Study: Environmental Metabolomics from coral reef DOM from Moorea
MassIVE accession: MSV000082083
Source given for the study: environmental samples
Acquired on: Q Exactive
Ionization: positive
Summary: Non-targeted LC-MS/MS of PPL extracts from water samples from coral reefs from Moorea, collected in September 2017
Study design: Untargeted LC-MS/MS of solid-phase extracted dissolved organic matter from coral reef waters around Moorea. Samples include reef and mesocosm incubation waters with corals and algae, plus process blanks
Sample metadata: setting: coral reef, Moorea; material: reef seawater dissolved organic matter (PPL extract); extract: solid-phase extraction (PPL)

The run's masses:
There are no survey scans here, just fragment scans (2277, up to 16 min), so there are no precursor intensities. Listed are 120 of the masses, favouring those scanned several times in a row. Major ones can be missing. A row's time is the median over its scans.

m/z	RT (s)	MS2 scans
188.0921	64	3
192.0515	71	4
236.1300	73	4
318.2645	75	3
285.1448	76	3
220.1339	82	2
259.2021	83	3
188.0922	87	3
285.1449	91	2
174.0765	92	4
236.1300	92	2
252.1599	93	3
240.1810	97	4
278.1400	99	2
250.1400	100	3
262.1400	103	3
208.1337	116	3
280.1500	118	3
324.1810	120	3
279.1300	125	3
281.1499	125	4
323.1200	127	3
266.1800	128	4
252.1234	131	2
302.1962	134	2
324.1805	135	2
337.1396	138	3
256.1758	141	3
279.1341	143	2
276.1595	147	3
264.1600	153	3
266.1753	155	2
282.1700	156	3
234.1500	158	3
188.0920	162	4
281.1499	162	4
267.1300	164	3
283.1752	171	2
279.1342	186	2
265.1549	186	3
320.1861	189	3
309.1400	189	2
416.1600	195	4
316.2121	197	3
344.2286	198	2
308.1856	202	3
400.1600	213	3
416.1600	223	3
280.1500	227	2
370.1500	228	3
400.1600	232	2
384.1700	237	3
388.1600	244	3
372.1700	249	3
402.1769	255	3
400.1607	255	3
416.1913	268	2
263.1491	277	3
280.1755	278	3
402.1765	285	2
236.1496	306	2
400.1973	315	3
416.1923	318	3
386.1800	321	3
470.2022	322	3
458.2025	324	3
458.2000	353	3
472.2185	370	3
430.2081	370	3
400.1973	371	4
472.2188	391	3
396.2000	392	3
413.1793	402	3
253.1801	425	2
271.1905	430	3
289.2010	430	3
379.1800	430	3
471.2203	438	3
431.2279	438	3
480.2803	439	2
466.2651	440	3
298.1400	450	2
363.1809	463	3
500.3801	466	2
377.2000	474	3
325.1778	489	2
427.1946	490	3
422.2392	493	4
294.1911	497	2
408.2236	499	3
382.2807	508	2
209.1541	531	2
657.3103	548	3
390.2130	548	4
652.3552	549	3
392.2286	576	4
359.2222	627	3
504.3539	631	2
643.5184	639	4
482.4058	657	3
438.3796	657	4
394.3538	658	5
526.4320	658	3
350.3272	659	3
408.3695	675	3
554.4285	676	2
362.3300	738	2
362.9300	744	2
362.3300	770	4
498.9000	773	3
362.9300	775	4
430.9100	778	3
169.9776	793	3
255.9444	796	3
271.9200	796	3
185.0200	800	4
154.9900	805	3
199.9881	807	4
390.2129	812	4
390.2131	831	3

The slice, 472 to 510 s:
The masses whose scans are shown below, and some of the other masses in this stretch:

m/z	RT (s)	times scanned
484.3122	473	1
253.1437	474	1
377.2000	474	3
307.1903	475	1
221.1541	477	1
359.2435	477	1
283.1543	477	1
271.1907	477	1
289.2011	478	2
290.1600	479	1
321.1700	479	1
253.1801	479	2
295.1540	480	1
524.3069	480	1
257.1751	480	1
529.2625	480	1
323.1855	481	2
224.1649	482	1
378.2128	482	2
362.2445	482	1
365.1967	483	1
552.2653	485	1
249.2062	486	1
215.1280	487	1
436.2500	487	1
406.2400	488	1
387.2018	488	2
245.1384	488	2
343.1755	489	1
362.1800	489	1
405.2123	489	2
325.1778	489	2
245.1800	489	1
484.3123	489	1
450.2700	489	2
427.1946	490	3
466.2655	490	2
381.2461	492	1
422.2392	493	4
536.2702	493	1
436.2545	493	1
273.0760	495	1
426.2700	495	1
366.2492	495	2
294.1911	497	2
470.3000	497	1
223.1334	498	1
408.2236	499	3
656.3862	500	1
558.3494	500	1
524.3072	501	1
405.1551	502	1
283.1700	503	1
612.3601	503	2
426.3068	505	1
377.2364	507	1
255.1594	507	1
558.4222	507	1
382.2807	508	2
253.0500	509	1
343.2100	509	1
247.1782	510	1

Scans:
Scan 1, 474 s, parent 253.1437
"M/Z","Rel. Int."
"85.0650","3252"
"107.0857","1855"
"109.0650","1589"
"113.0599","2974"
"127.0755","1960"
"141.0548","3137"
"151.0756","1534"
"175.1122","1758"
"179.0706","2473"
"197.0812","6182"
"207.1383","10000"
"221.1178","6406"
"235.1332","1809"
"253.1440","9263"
C14H21O4+; most likely C14H20O4 as [M+H]+. No structure assigned.

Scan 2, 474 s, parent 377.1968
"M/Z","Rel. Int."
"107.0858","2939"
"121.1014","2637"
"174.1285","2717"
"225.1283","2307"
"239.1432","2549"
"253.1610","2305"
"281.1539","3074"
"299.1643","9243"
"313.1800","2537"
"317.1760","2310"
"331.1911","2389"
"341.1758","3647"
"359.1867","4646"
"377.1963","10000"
The ion is C21H29O6+.

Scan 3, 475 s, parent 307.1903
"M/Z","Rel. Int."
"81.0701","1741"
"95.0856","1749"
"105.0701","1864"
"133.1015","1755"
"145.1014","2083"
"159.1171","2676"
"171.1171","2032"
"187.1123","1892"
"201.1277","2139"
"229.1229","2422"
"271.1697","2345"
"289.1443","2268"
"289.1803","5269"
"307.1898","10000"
The ion is C18H27O4+.

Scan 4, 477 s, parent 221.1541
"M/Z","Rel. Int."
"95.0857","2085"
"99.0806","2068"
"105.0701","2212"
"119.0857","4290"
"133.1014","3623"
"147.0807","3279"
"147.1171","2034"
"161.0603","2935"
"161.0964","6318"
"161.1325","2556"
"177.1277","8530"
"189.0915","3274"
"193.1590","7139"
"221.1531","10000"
The ion is C14H21O2+.

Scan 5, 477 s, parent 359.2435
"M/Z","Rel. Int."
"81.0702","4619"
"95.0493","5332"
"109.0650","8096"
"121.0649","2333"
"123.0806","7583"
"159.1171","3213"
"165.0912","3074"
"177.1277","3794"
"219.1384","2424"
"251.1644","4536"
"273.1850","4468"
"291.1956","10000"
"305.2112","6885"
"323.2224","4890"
C19H35O6+; most likely C19H34O6 as [M+H]+. No structure assigned. Likely class: Fatty Acyls.

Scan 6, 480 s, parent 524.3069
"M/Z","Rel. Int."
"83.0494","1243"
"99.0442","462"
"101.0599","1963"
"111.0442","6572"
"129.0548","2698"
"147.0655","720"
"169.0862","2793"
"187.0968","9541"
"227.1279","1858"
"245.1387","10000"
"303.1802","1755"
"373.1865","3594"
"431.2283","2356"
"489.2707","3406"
C24H46NO11+; most likely C24H42O11 as [M+NH4]+. No structure assigned.

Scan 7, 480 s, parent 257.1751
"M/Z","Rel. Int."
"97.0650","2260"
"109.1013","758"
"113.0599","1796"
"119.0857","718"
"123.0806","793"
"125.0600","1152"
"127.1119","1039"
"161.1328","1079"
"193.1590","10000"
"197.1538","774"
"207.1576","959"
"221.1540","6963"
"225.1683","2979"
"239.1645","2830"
The ion is C14H25O4+.

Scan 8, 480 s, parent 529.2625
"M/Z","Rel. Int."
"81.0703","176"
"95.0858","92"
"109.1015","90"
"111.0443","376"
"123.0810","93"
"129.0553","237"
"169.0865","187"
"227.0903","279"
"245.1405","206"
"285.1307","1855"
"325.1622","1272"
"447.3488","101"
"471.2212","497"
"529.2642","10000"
Comes out with scan 6, and the two masses fit one molecule, C24H42O11, as [M+NH4]+ there and [M+Na]+ here. So this ion is probably C24H42NaO11+.

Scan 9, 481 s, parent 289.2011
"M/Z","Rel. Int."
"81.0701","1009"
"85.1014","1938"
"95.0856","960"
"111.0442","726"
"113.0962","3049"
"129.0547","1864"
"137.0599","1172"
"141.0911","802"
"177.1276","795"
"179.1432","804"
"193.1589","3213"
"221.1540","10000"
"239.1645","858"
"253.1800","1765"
C15H29O5+; most likely C15H28O5 as [M+H]+. No structure assigned.

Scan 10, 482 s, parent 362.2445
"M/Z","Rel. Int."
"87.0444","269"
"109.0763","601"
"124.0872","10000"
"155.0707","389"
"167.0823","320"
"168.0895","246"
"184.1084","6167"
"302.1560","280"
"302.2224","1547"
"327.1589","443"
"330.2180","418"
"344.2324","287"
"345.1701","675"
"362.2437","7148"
Best ion formula, uncertain: C20H32N3O3+.

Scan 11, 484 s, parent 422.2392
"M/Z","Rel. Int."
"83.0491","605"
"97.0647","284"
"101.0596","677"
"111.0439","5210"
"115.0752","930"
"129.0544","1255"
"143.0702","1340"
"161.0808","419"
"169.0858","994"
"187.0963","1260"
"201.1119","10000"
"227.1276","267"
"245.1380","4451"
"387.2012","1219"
C19H36NO9+; most likely C19H32O9 as [M+NH4]+. No structure assigned.

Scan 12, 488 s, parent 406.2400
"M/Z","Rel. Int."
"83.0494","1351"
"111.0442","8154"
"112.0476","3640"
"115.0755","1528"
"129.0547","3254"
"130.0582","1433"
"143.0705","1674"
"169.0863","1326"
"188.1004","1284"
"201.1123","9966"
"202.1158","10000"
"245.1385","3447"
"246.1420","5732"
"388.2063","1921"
By mass alone: 143.0705 C7H11O3+, 129.0547 C6H9O3+, 115.0755 C6H11O2+, 111.0442 C6H7O2+, 83.0494 C5H7O+.

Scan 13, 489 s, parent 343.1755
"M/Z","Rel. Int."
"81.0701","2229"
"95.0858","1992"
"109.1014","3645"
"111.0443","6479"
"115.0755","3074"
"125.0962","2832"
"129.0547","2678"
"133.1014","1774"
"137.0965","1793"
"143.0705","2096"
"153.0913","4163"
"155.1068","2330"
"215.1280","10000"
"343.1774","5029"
Best ion formula, uncertain: C17H27O7+.
Candidates for C17H26O7 [M+H]+, with the chance of each:
- COC1COC2C(OC(=O)C3CCC(C)(C(=O)O)C3(C)C)COC12: 13%
- other: 87%

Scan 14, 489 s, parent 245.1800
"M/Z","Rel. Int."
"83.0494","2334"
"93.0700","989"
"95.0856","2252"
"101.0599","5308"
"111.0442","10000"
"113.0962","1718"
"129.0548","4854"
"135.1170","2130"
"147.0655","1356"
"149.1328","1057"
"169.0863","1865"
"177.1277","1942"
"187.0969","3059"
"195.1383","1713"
By mass alone: 95.0856 C7H11+.

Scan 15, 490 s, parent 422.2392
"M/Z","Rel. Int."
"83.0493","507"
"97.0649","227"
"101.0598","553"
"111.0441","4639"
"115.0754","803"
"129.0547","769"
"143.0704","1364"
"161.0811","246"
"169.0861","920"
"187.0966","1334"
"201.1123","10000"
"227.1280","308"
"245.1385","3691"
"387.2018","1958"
C19H36NO9+; most likely C19H32O9 as [M+NH4]+. No structure assigned.

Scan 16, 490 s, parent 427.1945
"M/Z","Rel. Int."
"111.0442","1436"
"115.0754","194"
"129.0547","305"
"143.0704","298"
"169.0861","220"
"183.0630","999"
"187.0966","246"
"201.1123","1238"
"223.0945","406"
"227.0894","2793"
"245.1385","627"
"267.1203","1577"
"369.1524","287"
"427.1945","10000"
Elutes with scan 11, and together they fit one molecule, C19H32O9, as [M+NH4]+ there and [M+Na]+ here. The ion is then C19H32NaO9+.

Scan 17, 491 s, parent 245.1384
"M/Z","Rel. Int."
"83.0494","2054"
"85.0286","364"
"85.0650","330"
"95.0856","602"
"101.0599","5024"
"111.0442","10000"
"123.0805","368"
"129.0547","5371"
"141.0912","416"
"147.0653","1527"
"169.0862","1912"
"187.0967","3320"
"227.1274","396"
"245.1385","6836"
The ion is C12H21O5+.

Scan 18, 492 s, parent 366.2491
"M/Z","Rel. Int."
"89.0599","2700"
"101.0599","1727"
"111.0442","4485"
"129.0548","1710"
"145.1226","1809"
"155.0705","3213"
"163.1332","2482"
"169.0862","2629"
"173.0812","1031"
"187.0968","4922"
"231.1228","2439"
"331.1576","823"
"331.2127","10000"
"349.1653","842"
Neutral losses: H2O + NH3 to 331.2127. Tentatively CCCCOCCOCCOC(=O)CCCCC(=O)OCCOC or a related isomer (C17H32O7, [M+NH4]+).

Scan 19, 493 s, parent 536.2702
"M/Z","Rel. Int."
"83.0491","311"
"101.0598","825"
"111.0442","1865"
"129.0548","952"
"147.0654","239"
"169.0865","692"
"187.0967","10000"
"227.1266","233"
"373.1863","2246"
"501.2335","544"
C24H42NO12+; most likely C24H38O12 as [M+NH4]+. No structure assigned.

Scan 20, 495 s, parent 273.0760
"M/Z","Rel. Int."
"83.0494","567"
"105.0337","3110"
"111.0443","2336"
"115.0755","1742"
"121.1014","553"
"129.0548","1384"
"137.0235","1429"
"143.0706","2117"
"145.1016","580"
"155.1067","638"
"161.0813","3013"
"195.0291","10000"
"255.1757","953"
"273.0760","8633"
Neutral losses: C6H6 to 195.0291. C15H13O5+; most likely C15H12O5 as [M+H]+. No structure assigned. Likely class: Benzene and substituted derivatives. This scan alone may not settle the call.

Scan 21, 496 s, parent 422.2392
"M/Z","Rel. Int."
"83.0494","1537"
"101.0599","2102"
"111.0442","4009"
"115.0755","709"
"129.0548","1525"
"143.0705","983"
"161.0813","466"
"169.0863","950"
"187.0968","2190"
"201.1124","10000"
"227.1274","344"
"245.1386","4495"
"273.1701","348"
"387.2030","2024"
C19H36NO9+; most likely C19H32O9 as [M+NH4]+. No structure assigned.

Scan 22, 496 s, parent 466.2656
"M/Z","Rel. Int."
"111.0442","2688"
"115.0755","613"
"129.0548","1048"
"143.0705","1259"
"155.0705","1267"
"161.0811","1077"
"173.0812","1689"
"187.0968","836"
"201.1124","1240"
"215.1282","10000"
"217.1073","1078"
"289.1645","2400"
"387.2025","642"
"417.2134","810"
C21H40NO10+; most likely C21H36O10 as [M+NH4]+. No structure assigned. Likely class: Carboxylic acids and derivatives.

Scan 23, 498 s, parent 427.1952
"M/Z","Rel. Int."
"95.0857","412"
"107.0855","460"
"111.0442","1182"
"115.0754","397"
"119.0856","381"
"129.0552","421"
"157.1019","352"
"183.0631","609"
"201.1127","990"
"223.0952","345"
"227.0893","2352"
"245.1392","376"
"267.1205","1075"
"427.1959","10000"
This mass peaks at the same time as that of scan 11, and the two masses fit one molecule, C19H32O9, as [M+NH4]+ there and [M+Na]+ here. So this ion is probably C19H32NaO9+.

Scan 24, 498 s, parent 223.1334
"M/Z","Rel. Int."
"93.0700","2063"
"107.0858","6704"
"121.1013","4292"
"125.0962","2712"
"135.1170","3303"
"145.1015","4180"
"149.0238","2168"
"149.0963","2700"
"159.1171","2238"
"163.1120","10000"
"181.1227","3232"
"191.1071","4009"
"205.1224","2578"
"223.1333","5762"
The ion is C13H19O3+.

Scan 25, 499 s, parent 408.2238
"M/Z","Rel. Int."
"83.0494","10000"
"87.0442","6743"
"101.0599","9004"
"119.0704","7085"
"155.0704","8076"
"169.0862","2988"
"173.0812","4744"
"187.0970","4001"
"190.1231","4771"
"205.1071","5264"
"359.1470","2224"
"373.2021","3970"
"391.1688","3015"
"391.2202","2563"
The ion is C18H34NO9+.

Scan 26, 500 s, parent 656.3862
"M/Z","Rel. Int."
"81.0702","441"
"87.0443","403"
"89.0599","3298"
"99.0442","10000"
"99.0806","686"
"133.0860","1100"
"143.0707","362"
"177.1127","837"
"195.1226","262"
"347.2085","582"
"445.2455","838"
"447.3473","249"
C30H58NO14+; most likely C30H54O14 as [M+NH4]+. No structure assigned. Likely class: Carboxylic acids and derivatives.

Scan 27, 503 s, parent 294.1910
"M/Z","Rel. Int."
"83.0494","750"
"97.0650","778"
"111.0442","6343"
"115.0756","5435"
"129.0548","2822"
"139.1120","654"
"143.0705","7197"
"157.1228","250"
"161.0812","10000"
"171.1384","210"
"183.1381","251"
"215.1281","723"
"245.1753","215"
The ion is C13H28NO6+.

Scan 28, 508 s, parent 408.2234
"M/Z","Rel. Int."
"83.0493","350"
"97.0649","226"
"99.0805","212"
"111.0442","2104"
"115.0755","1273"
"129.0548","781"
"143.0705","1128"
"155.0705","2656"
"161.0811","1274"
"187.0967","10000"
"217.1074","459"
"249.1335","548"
C18H34NO9+; most likely C18H30O9 as [M+NH4]+. No structure assigned. Likely class: Carboxylic acids and derivatives.
Candidates for C18H30O9 [M+NH4]+, with the chance of each:
- COC(=O)CCCCC(=O)OCCOCCOC(=O)CCCCC(=O)OC (in silico): 16%
- CCCC(C(=O)OC)C(=O)OCCOCCOC(=O)C(CCC)C(=O)OC: 5%
- COC(=O)C(C(=O)OCCOCCOC(=O)C(C(=O)OC)C(C)C)C(C)C: 5%
- other: 74%

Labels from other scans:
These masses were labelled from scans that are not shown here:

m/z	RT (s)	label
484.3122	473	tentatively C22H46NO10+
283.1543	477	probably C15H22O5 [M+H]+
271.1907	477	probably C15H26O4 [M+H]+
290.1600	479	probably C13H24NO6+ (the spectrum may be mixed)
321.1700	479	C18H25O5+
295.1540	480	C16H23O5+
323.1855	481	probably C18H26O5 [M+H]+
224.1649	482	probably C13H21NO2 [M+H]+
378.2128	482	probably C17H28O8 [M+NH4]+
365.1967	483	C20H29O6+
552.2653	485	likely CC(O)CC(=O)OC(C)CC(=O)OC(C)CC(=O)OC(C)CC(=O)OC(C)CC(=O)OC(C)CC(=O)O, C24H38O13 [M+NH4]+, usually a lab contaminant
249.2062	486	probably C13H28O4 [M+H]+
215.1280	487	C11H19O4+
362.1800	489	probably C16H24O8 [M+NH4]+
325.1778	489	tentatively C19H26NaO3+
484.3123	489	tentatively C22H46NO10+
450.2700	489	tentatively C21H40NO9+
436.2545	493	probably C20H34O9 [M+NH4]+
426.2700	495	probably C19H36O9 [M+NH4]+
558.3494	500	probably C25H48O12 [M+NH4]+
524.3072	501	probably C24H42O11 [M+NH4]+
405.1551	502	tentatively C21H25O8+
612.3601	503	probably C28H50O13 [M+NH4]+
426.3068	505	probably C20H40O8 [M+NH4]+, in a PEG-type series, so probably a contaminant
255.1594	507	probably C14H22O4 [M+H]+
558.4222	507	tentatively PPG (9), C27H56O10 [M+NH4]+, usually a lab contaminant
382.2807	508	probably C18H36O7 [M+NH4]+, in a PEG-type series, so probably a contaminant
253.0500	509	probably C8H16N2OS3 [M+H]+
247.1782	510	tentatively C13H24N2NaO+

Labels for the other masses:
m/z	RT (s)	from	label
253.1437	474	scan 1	probably C14H20O4 [M+H]+
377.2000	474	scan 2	C21H29O6+
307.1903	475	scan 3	C18H27O4+
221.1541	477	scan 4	C14H21O2+
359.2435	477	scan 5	probably C19H34O6 [M+H]+
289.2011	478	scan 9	probably C15H28O5 [M+H]+
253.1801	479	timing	probably [M+H-2H2O]+ of the molecule that gives 289.2011 (C15H28O5)
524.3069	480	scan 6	probably C24H42O11 [M+NH4]+
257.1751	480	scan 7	C14H25O4+
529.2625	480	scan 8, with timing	probably [M+Na]+ of the molecule that gives 524.3069 (C24H42O11)
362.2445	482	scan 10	tentatively C20H32N3O3+
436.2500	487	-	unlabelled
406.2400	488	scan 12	unlabelled
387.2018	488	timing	probably [M+H-H2O]+ of the molecule that gives 422.2392 (C19H32O9)
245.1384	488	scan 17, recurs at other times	C12H21O5+ (perhaps background, or a peak's tail)
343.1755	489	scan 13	tentatively C17H27O7+
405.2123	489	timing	probably [M+H]+ of the molecule that gives 422.2392 (C19H32O9)
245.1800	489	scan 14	unlabelled
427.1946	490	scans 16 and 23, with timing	probably [M+Na]+ of the molecule that gives 422.2392 (C19H32O9)
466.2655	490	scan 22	probably C21H36O10 [M+NH4]+
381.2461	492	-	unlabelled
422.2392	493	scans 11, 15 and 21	probably C19H32O9 [M+NH4]+
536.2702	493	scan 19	probably C24H38O12 [M+NH4]+
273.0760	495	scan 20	probably C15H12O5 [M+H]+
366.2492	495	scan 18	tentatively CCCCOCCOCCOC(=O)CCCCC(=O)OCCOC or an isomer, C17H32O7 [M+NH4]+
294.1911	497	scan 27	C13H28NO6+
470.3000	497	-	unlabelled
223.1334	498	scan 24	C13H19O3+
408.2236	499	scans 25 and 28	probably C18H30O9 [M+NH4]+
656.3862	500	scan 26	probably C30H54O14 [M+NH4]+
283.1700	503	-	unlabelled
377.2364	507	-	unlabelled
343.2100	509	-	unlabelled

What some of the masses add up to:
- At 478 s, 2 masses probably come from one molecule, C15H28O5: 289.2011 [M+H]+ and 253.1801 [M+H-2H2O]+.
- At 480 s, 2 masses probably come from one molecule, C24H42O11: 524.3069 [M+NH4]+ and 529.2625 [M+Na]+.
- At 493 s, 4 masses probably come from one molecule, C19H32O9: 422.2392 [M+NH4]+, 405.2123 [M+H]+, 427.1946 [M+Na]+ and 387.2018 [M+H-H2O]+.